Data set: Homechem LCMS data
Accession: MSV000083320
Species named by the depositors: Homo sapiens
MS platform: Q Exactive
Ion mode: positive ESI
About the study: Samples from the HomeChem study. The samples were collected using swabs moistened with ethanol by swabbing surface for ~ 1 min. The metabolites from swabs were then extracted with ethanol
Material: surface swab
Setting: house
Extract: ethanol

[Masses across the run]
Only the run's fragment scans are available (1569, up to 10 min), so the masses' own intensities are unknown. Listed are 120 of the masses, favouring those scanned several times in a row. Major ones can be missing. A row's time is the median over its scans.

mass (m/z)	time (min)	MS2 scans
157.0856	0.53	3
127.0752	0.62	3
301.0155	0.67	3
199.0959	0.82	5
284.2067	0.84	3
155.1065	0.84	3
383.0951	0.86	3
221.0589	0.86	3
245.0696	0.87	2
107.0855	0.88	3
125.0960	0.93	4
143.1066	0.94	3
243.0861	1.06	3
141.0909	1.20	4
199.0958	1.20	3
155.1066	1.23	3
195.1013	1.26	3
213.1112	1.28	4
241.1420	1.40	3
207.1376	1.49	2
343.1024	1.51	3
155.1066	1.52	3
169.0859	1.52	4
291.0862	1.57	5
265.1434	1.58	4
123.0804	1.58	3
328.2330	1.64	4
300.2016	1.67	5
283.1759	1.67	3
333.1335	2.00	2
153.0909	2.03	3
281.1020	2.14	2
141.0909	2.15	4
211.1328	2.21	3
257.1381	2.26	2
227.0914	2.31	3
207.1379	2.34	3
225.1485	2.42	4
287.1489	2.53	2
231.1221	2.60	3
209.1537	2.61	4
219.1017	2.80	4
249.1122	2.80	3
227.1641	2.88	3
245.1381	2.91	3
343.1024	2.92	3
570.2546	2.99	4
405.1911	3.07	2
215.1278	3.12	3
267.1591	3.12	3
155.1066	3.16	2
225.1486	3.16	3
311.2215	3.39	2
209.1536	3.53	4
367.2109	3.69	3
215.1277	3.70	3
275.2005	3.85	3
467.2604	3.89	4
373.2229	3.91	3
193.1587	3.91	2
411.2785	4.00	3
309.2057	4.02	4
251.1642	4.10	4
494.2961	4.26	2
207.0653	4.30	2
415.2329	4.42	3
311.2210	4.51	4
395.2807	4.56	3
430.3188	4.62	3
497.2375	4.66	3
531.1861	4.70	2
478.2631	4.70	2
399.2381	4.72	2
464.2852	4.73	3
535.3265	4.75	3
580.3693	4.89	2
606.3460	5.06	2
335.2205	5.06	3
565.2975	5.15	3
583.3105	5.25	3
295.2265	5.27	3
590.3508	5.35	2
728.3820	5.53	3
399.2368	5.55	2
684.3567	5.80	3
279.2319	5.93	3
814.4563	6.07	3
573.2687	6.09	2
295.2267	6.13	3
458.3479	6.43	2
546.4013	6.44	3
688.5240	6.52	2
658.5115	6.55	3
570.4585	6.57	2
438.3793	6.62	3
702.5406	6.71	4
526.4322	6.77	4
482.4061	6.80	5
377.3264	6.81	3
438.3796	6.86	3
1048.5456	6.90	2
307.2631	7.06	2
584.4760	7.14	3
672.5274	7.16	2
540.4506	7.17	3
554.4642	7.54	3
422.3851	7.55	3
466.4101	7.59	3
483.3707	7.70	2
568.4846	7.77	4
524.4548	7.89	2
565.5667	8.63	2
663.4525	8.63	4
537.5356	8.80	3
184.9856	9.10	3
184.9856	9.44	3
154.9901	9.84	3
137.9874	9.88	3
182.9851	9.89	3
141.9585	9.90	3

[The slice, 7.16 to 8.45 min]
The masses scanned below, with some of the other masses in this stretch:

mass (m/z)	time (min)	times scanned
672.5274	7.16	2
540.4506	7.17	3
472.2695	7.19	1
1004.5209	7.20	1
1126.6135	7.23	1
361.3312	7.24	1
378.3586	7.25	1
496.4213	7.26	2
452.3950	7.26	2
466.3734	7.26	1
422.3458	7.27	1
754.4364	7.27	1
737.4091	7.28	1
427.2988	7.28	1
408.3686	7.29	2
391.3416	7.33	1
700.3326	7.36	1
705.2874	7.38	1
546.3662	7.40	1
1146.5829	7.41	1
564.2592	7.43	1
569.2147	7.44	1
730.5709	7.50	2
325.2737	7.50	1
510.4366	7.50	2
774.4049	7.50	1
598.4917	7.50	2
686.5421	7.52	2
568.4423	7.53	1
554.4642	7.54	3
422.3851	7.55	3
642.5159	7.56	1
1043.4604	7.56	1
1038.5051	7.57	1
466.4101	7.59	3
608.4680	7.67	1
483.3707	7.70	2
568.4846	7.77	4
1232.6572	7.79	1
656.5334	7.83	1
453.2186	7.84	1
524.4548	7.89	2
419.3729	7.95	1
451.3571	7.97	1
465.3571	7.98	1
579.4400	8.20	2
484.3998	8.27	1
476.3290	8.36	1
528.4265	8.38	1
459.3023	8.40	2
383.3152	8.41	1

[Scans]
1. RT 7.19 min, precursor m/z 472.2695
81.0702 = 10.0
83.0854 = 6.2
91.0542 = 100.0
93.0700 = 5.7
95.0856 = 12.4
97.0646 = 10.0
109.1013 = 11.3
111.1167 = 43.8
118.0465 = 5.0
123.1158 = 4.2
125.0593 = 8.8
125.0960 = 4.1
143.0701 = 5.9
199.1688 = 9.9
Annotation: Ion formula C27H38NO6+; adduct and structure open. Confidence 1.00.
Assigned peaks:
m/z 81.0702 C6H9+
m/z 83.0854 C6H11+
m/z 91.0542 C7H7+
m/z 93.0700 C7H9+
m/z 95.0856 C7H11+
m/z 97.0646 C6H9O+
m/z 109.1013 C8H13+
m/z 111.1167 C8H15+
m/z 123.1158 C9H15+
m/z 125.0593 C7H9O2+
m/z 125.0960 C8H13O+
m/z 143.0701 C7H11O3+
m/z 199.1688 C12H23O2+

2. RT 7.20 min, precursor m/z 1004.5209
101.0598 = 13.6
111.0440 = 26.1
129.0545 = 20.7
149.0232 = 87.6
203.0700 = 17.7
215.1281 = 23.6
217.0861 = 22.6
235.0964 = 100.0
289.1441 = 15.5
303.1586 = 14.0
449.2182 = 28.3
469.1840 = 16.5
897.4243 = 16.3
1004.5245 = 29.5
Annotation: Low-mass fragments fit 129.0545 C6H9O3+, 111.0440 C6H7O2+, 101.0598 C5H9O2+.

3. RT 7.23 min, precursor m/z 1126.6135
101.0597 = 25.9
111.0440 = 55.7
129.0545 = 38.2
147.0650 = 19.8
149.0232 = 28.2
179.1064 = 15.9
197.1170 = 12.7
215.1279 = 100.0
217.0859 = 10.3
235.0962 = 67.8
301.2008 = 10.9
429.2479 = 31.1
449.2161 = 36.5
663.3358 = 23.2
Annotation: Low-mass fragments fit 147.0650 C6H11O4+, 129.0545 C6H9O3+, 111.0440 C6H7O2+, 101.0597 C5H9O2+.

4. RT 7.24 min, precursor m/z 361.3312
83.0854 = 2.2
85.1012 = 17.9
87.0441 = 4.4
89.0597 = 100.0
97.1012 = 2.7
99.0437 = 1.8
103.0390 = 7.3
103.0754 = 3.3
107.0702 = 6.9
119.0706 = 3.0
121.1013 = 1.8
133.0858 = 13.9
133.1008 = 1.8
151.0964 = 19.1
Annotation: Ion formula C21H45O4+; adduct and structure open. Confidence 1.00.
Assigned peaks:
m/z 85.1012 C6H13+
m/z 87.0441 C4H7O2+
m/z 103.0390 C4H7O3+
m/z 107.0702 C4H11O3+
m/z 151.0964 C6H15O4+

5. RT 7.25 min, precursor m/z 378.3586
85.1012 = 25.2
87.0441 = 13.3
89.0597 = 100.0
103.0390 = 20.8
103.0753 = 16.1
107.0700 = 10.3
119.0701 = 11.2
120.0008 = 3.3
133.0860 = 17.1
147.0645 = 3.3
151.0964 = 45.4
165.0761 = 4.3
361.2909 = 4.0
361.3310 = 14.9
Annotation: [M+NH4]+ of C21H44O4; a weak lead is 2-[2-(2-pentadecoxyethoxy)ethoxy]ethanol, CCCCCCCCCCCCCCCOCCOCCOCCO or something close to it. Confidence 0.63. Class: Organooxygen compounds.
Assigned peaks:
m/z 85.1012 C6H13+
m/z 87.0441 C4H7O2+
m/z 103.0390 C4H7O3+
m/z 103.0753 C5H11O2+
m/z 107.0700 C4H11O3+
m/z 119.0701 C5H11O3+
m/z 151.0964 C6H15O4+
m/z 361.3310 C21H45O4+ (NH3 lost)

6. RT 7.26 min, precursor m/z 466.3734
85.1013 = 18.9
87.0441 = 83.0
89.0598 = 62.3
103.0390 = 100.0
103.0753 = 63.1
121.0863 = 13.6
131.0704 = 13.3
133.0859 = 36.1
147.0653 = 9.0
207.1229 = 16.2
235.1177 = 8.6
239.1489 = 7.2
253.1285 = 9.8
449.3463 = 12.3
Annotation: Tentative composition C24H52NO7+. Confidence 0.52.
Assigned peaks:
m/z 85.1013 C6H13+
m/z 87.0441 C4H7O2+
m/z 103.0390 C4H7O3+
m/z 103.0753 C5H11O2+
m/z 121.0863 C5H13O3+
m/z 131.0704 C6H11O3+
m/z 147.0653 C6H11O4+
m/z 207.1229 C9H19O5+
m/z 235.1177 C10H19O6+
m/z 239.1489 C10H23O6+
m/z 253.1285 C10H21O7+
m/z 449.3463 C24H49O7+ (NH3 lost)
Structure candidates for C24H48O7 [M+NH4]+, most likely first:
CCCCCCCCCCCCCCOCCOCCOCCOCCOCC(=O)O: 0.31
none of these: 0.69

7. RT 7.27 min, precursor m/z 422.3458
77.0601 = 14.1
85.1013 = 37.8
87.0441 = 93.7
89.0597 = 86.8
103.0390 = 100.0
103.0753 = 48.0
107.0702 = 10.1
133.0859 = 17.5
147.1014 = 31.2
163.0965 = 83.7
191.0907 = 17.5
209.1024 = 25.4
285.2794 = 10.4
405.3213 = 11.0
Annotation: Ion C22H48NO6+, likely [M+NH4]+ of C22H44O6; structure open. Confidence 0.98.
Assigned peaks:
m/z 77.0601 C3H9O2+
m/z 85.1013 C6H13+
m/z 87.0441 C4H7O2+
m/z 103.0390 C4H7O3+
m/z 103.0753 C5H11O2+
m/z 107.0702 C4H11O3+
m/z 147.1014 C7H15O3+
m/z 163.0965 C7H15O4+
m/z 191.0907 C8H15O5+
m/z 209.1024 C8H17O6+
m/z 285.2794 C18H37O2+
m/z 405.3213 C22H45O6+ (NH3 lost)
Structure candidates for C22H44O6 [M+NH4]+, most likely first:
2-[2-[2-(2-tetradecoxyethoxy)ethoxy]ethoxy]acetic acid, CCCCCCCCCCCCCCOCCOCCOCCOCC(=O)O: 0.18
none of these: 0.82

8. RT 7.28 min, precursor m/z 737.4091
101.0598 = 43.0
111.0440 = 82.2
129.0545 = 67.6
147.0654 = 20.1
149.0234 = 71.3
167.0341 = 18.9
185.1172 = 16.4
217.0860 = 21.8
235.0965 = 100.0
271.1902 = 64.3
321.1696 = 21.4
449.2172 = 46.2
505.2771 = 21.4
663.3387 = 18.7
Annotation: Low-mass fragments fit 147.0654 C6H11O4+, 129.0545 C6H9O3+, 111.0440 C6H7O2+, 101.0598 C5H9O2+.

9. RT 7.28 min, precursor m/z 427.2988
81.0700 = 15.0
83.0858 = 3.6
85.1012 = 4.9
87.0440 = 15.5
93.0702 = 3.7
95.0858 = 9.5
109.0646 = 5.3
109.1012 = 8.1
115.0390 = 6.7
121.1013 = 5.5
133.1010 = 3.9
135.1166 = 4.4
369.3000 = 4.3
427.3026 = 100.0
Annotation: Ranked ion formulas (unconfirmed): C23H43N2O3S+, score 0.48. Low-mass fragments fit 135.1166 C10H15+, 133.1010 C10H13+, 121.1013 C9H13+, 115.0390 C5H7O3+, 109.1012 C8H13+, 109.0646 C7H9O+, 95.0858 C7H11+, 93.0702 C7H9+, 87.0440 C4H7O2+, 85.1012 C6H13+, 83.0858 C6H11+, 81.0700 C6H9+.

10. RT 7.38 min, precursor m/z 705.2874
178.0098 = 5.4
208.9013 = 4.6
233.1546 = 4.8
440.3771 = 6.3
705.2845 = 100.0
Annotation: Tentative composition C37H46NaO12+. Another ion of the same compound would help confirm this.

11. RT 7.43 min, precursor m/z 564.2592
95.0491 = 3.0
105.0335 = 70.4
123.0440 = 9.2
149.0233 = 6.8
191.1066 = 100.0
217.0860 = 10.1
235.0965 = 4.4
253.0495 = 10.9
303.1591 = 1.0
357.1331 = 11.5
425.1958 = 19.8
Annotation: Ion C32H38NO8+, likely [M+NH4]+ of C32H34O8; structure open. Confidence 0.97.
Assigned peaks:
m/z 105.0335 C7H5O+
m/z 123.0440 C7H7O2+
m/z 149.0233 C8H5O3+
m/z 191.1066 C12H15O2+
m/z 217.0860 C13H13O3+
m/z 235.0965 C13H15O4+
m/z 253.0495 C15H9O4+
m/z 357.1331 C20H21O6+
m/z 425.1958 C25H29O6+

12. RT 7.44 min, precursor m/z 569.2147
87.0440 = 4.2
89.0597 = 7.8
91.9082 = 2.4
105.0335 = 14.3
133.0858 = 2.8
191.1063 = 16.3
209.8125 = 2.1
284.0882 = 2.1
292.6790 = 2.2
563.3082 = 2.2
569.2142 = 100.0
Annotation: Comes out with scan 11, and the two masses fit one molecule, C32H34O8, as [M+NH4]+ there and [M+Na]+ here. The ion is then C32H34NaO8+.
Assigned peaks:
m/z 87.0440 C4H7O2+
m/z 105.0335 C7H5O+
m/z 191.1063 C12H15O2+
m/z 284.0882 C13H16O7+•
m/z 569.2142 precursor

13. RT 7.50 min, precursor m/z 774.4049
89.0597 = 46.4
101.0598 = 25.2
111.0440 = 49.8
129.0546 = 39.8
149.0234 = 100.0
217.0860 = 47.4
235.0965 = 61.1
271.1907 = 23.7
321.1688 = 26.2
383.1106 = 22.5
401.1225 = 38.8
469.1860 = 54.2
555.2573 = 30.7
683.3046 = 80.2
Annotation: Low-mass fragments fit 129.0546 C6H9O3+, 111.0440 C6H7O2+, 101.0598 C5H9O2+, 89.0597 C4H9O2+. Possible markers: 89.0597 (polyethylene glycol unit).

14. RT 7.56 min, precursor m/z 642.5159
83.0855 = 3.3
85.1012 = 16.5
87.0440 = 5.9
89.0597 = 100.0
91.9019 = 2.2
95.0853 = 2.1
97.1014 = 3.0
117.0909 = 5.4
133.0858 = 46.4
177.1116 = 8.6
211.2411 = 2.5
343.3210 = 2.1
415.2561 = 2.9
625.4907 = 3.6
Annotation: Ion formula C33H72NO10+; adduct and structure open. Confidence 0.99. Class: Organooxygen compounds.
Assigned peaks:
m/z 85.1012 C6H13+
m/z 87.0440 C4H7O2+
m/z 89.0597 C4H9O2+
m/z 117.0909 C6H13O2+
m/z 133.0858 C6H13O3+
m/z 177.1116 C8H17O4+

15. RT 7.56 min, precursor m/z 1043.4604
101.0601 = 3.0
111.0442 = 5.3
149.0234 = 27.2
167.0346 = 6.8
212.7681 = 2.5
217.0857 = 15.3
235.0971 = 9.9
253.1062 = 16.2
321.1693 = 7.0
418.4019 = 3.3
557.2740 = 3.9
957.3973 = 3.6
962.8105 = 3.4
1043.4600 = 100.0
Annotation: Low-mass fragments fit 111.0442 C6H7O2+, 101.0601 C5H9O2+.

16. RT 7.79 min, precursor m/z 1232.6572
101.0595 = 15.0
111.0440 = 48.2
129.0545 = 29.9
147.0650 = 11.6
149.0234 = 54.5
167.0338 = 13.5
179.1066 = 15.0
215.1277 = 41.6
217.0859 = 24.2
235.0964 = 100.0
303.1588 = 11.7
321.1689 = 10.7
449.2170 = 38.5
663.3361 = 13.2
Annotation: Low-mass fragments fit 147.0650 C6H11O4+, 129.0545 C6H9O3+, 111.0440 C6H7O2+, 101.0595 C5H9O2+.

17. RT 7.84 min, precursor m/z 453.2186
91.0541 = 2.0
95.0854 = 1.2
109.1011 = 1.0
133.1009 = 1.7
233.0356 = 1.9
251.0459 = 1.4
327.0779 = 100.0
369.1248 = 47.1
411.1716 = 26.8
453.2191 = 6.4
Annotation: Ion C27H34O4P+, likely [M+H]+ of C27H33O4P; structure open. Confidence 0.99.
Assigned peaks:
m/z 327.0779 C18H16O4P+
m/z 369.1248 C21H22O4P+ (C6H12 lost)
m/z 411.1716 C24H28O4P+ (C3H6 lost)
m/z 453.2191 precursor
Structure candidates for C27H33O4P [M+H]+, most likely first:
Tris(4-isopropylphenyl) phosphate, CC(C)c1ccc(OP(=O)(Oc2ccc(C(C)C)cc2)Oc2ccc(C(C)C)cc2)cc1: 0.23
Tris(2-isopropylphenyl) phosphate, CC(C)c1ccccc1OP(=O)(Oc1ccccc1C(C)C)Oc1ccccc1C(C)C: 0.11
none of these: 0.66

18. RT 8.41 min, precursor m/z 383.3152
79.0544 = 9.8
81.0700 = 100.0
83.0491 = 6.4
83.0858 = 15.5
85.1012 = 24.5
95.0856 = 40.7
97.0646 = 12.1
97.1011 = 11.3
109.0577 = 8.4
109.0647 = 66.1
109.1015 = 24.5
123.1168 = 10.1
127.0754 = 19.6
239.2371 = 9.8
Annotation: Tentative composition C23H43O4+. Confidence 0.72.
Assigned peaks:
m/z 79.0544 C6H7+
m/z 81.0700 C6H9+
m/z 83.0491 C5H7O+
m/z 83.0858 C6H11+
m/z 85.1012 C6H13+
m/z 95.0856 C7H11+
m/z 97.0646 C6H9O+
m/z 97.1011 C7H13+
m/z 109.0647 C7H9O+
m/z 109.1015 C8H13+
m/z 123.1168 C9H15+
m/z 127.0754 C7H11O2+
m/z 239.2371 C16H31O+

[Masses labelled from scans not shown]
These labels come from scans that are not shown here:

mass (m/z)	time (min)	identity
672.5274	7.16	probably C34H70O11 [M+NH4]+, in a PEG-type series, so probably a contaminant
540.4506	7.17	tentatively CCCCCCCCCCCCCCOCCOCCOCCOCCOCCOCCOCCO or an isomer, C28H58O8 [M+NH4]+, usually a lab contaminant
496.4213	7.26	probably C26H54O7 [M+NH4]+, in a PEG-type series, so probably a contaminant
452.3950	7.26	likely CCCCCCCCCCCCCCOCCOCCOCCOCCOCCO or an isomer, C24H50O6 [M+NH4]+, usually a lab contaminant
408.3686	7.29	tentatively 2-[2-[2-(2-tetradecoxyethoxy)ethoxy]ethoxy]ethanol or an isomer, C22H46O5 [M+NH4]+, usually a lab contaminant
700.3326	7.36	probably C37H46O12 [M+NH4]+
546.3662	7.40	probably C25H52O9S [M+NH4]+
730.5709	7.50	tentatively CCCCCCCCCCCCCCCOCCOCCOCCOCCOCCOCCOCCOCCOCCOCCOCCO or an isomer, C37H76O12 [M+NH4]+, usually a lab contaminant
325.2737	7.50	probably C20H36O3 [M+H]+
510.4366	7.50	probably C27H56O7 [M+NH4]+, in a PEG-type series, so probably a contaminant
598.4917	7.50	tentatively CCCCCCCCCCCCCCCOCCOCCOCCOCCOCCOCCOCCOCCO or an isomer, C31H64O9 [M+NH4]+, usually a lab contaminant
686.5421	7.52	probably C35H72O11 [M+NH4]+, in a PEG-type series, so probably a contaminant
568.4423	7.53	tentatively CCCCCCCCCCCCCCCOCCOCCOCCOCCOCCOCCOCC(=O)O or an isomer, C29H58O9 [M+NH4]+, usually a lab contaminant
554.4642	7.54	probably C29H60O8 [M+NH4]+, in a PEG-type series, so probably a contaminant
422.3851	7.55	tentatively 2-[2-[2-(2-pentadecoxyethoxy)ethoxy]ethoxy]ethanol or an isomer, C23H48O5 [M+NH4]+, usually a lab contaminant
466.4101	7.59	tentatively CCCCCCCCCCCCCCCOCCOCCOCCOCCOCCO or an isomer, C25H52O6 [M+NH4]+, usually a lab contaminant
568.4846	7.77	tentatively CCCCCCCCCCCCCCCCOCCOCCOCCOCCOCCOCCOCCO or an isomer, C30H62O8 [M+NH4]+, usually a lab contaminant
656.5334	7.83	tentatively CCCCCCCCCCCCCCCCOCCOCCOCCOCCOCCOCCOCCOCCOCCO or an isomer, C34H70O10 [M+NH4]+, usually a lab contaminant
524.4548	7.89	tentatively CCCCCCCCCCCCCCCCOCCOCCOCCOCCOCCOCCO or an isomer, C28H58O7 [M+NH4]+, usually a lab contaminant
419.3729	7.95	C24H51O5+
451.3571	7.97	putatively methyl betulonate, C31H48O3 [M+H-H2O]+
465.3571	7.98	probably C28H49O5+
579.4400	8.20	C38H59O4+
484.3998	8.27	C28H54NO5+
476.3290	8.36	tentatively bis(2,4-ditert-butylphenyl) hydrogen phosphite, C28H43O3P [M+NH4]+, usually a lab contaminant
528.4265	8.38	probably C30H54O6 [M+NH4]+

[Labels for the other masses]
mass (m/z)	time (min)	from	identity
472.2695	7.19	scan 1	C27H38NO6+
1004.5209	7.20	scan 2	unknown
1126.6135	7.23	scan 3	unknown
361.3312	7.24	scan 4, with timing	probably [M+H]+ of the molecule that gives 378.3586 (tentatively 2-[2-(2-pentadecoxyethoxy)ethoxy]ethanol or an isomer), usually a lab contaminant
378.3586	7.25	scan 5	tentatively 2-[2-(2-pentadecoxyethoxy)ethoxy]ethanol or an isomer, C21H44O4 [M+NH4]+, usually a lab contaminant
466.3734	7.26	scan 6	tentatively C24H52NO7+
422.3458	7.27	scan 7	probably C22H44O6 [M+NH4]+
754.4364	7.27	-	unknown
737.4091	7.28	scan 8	unknown
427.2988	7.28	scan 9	unknown
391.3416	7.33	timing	probably [M+H]+ of the molecule that gives 408.3686 (C22H46O5), usually a lab contaminant
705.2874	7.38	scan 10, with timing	probably [M+Na]+ of the molecule that gives 700.3326 (C37H46O12)
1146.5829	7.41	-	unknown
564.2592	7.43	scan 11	probably C32H34O8 [M+NH4]+
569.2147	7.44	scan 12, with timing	probably [M+Na]+ of the molecule that gives 564.2592 (C32H34O8)
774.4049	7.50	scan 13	unknown
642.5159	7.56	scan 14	C33H72NO10+, in a PEG-type series, so probably a contaminant
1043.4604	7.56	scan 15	unknown
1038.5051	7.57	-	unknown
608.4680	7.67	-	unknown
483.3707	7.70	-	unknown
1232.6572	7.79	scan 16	unknown
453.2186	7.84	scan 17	probably C27H33O4P [M+H]+
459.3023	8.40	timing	probably [M+H]+ of the molecule that gives 476.3290 (C28H43O3P), usually a lab contaminant
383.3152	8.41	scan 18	tentatively C23H43O4+

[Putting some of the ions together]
- At 7.25 min, 2 masses probably come from one molecule, tentatively 2-[2-(2-pentadecoxyethoxy)ethoxy]ethanol or an isomer (C21H44O4), usually a lab contaminant: 378.3586 [M+NH4]+ and 361.3312 [M+H]+.
- At 7.29 min, 2 masses probably come from one molecule, tentatively 2-[2-[2-(2-tetradecoxyethoxy)ethoxy]ethoxy]ethanol or an isomer (C22H46O5), usually a lab contaminant: 408.3686 [M+NH4]+ and 391.3416 [M+H]+.
- At 7.36 min, 2 masses probably come from one molecule, C37H46O12: 700.3326 [M+NH4]+ and 705.2874 [M+Na]+.
- At 7.43 min, 2 masses probably come from one molecule, C32H34O8: 564.2592 [M+NH4]+ and 569.2147 [M+Na]+.
- At 8.36 min, 2 masses probably come from one molecule, tentatively bis(2,4-ditert-butylphenyl) hydrogen phosphite (C28H43O3P), usually a lab contaminant: 476.3290 [M+NH4]+ and 459.3023 [M+H]+.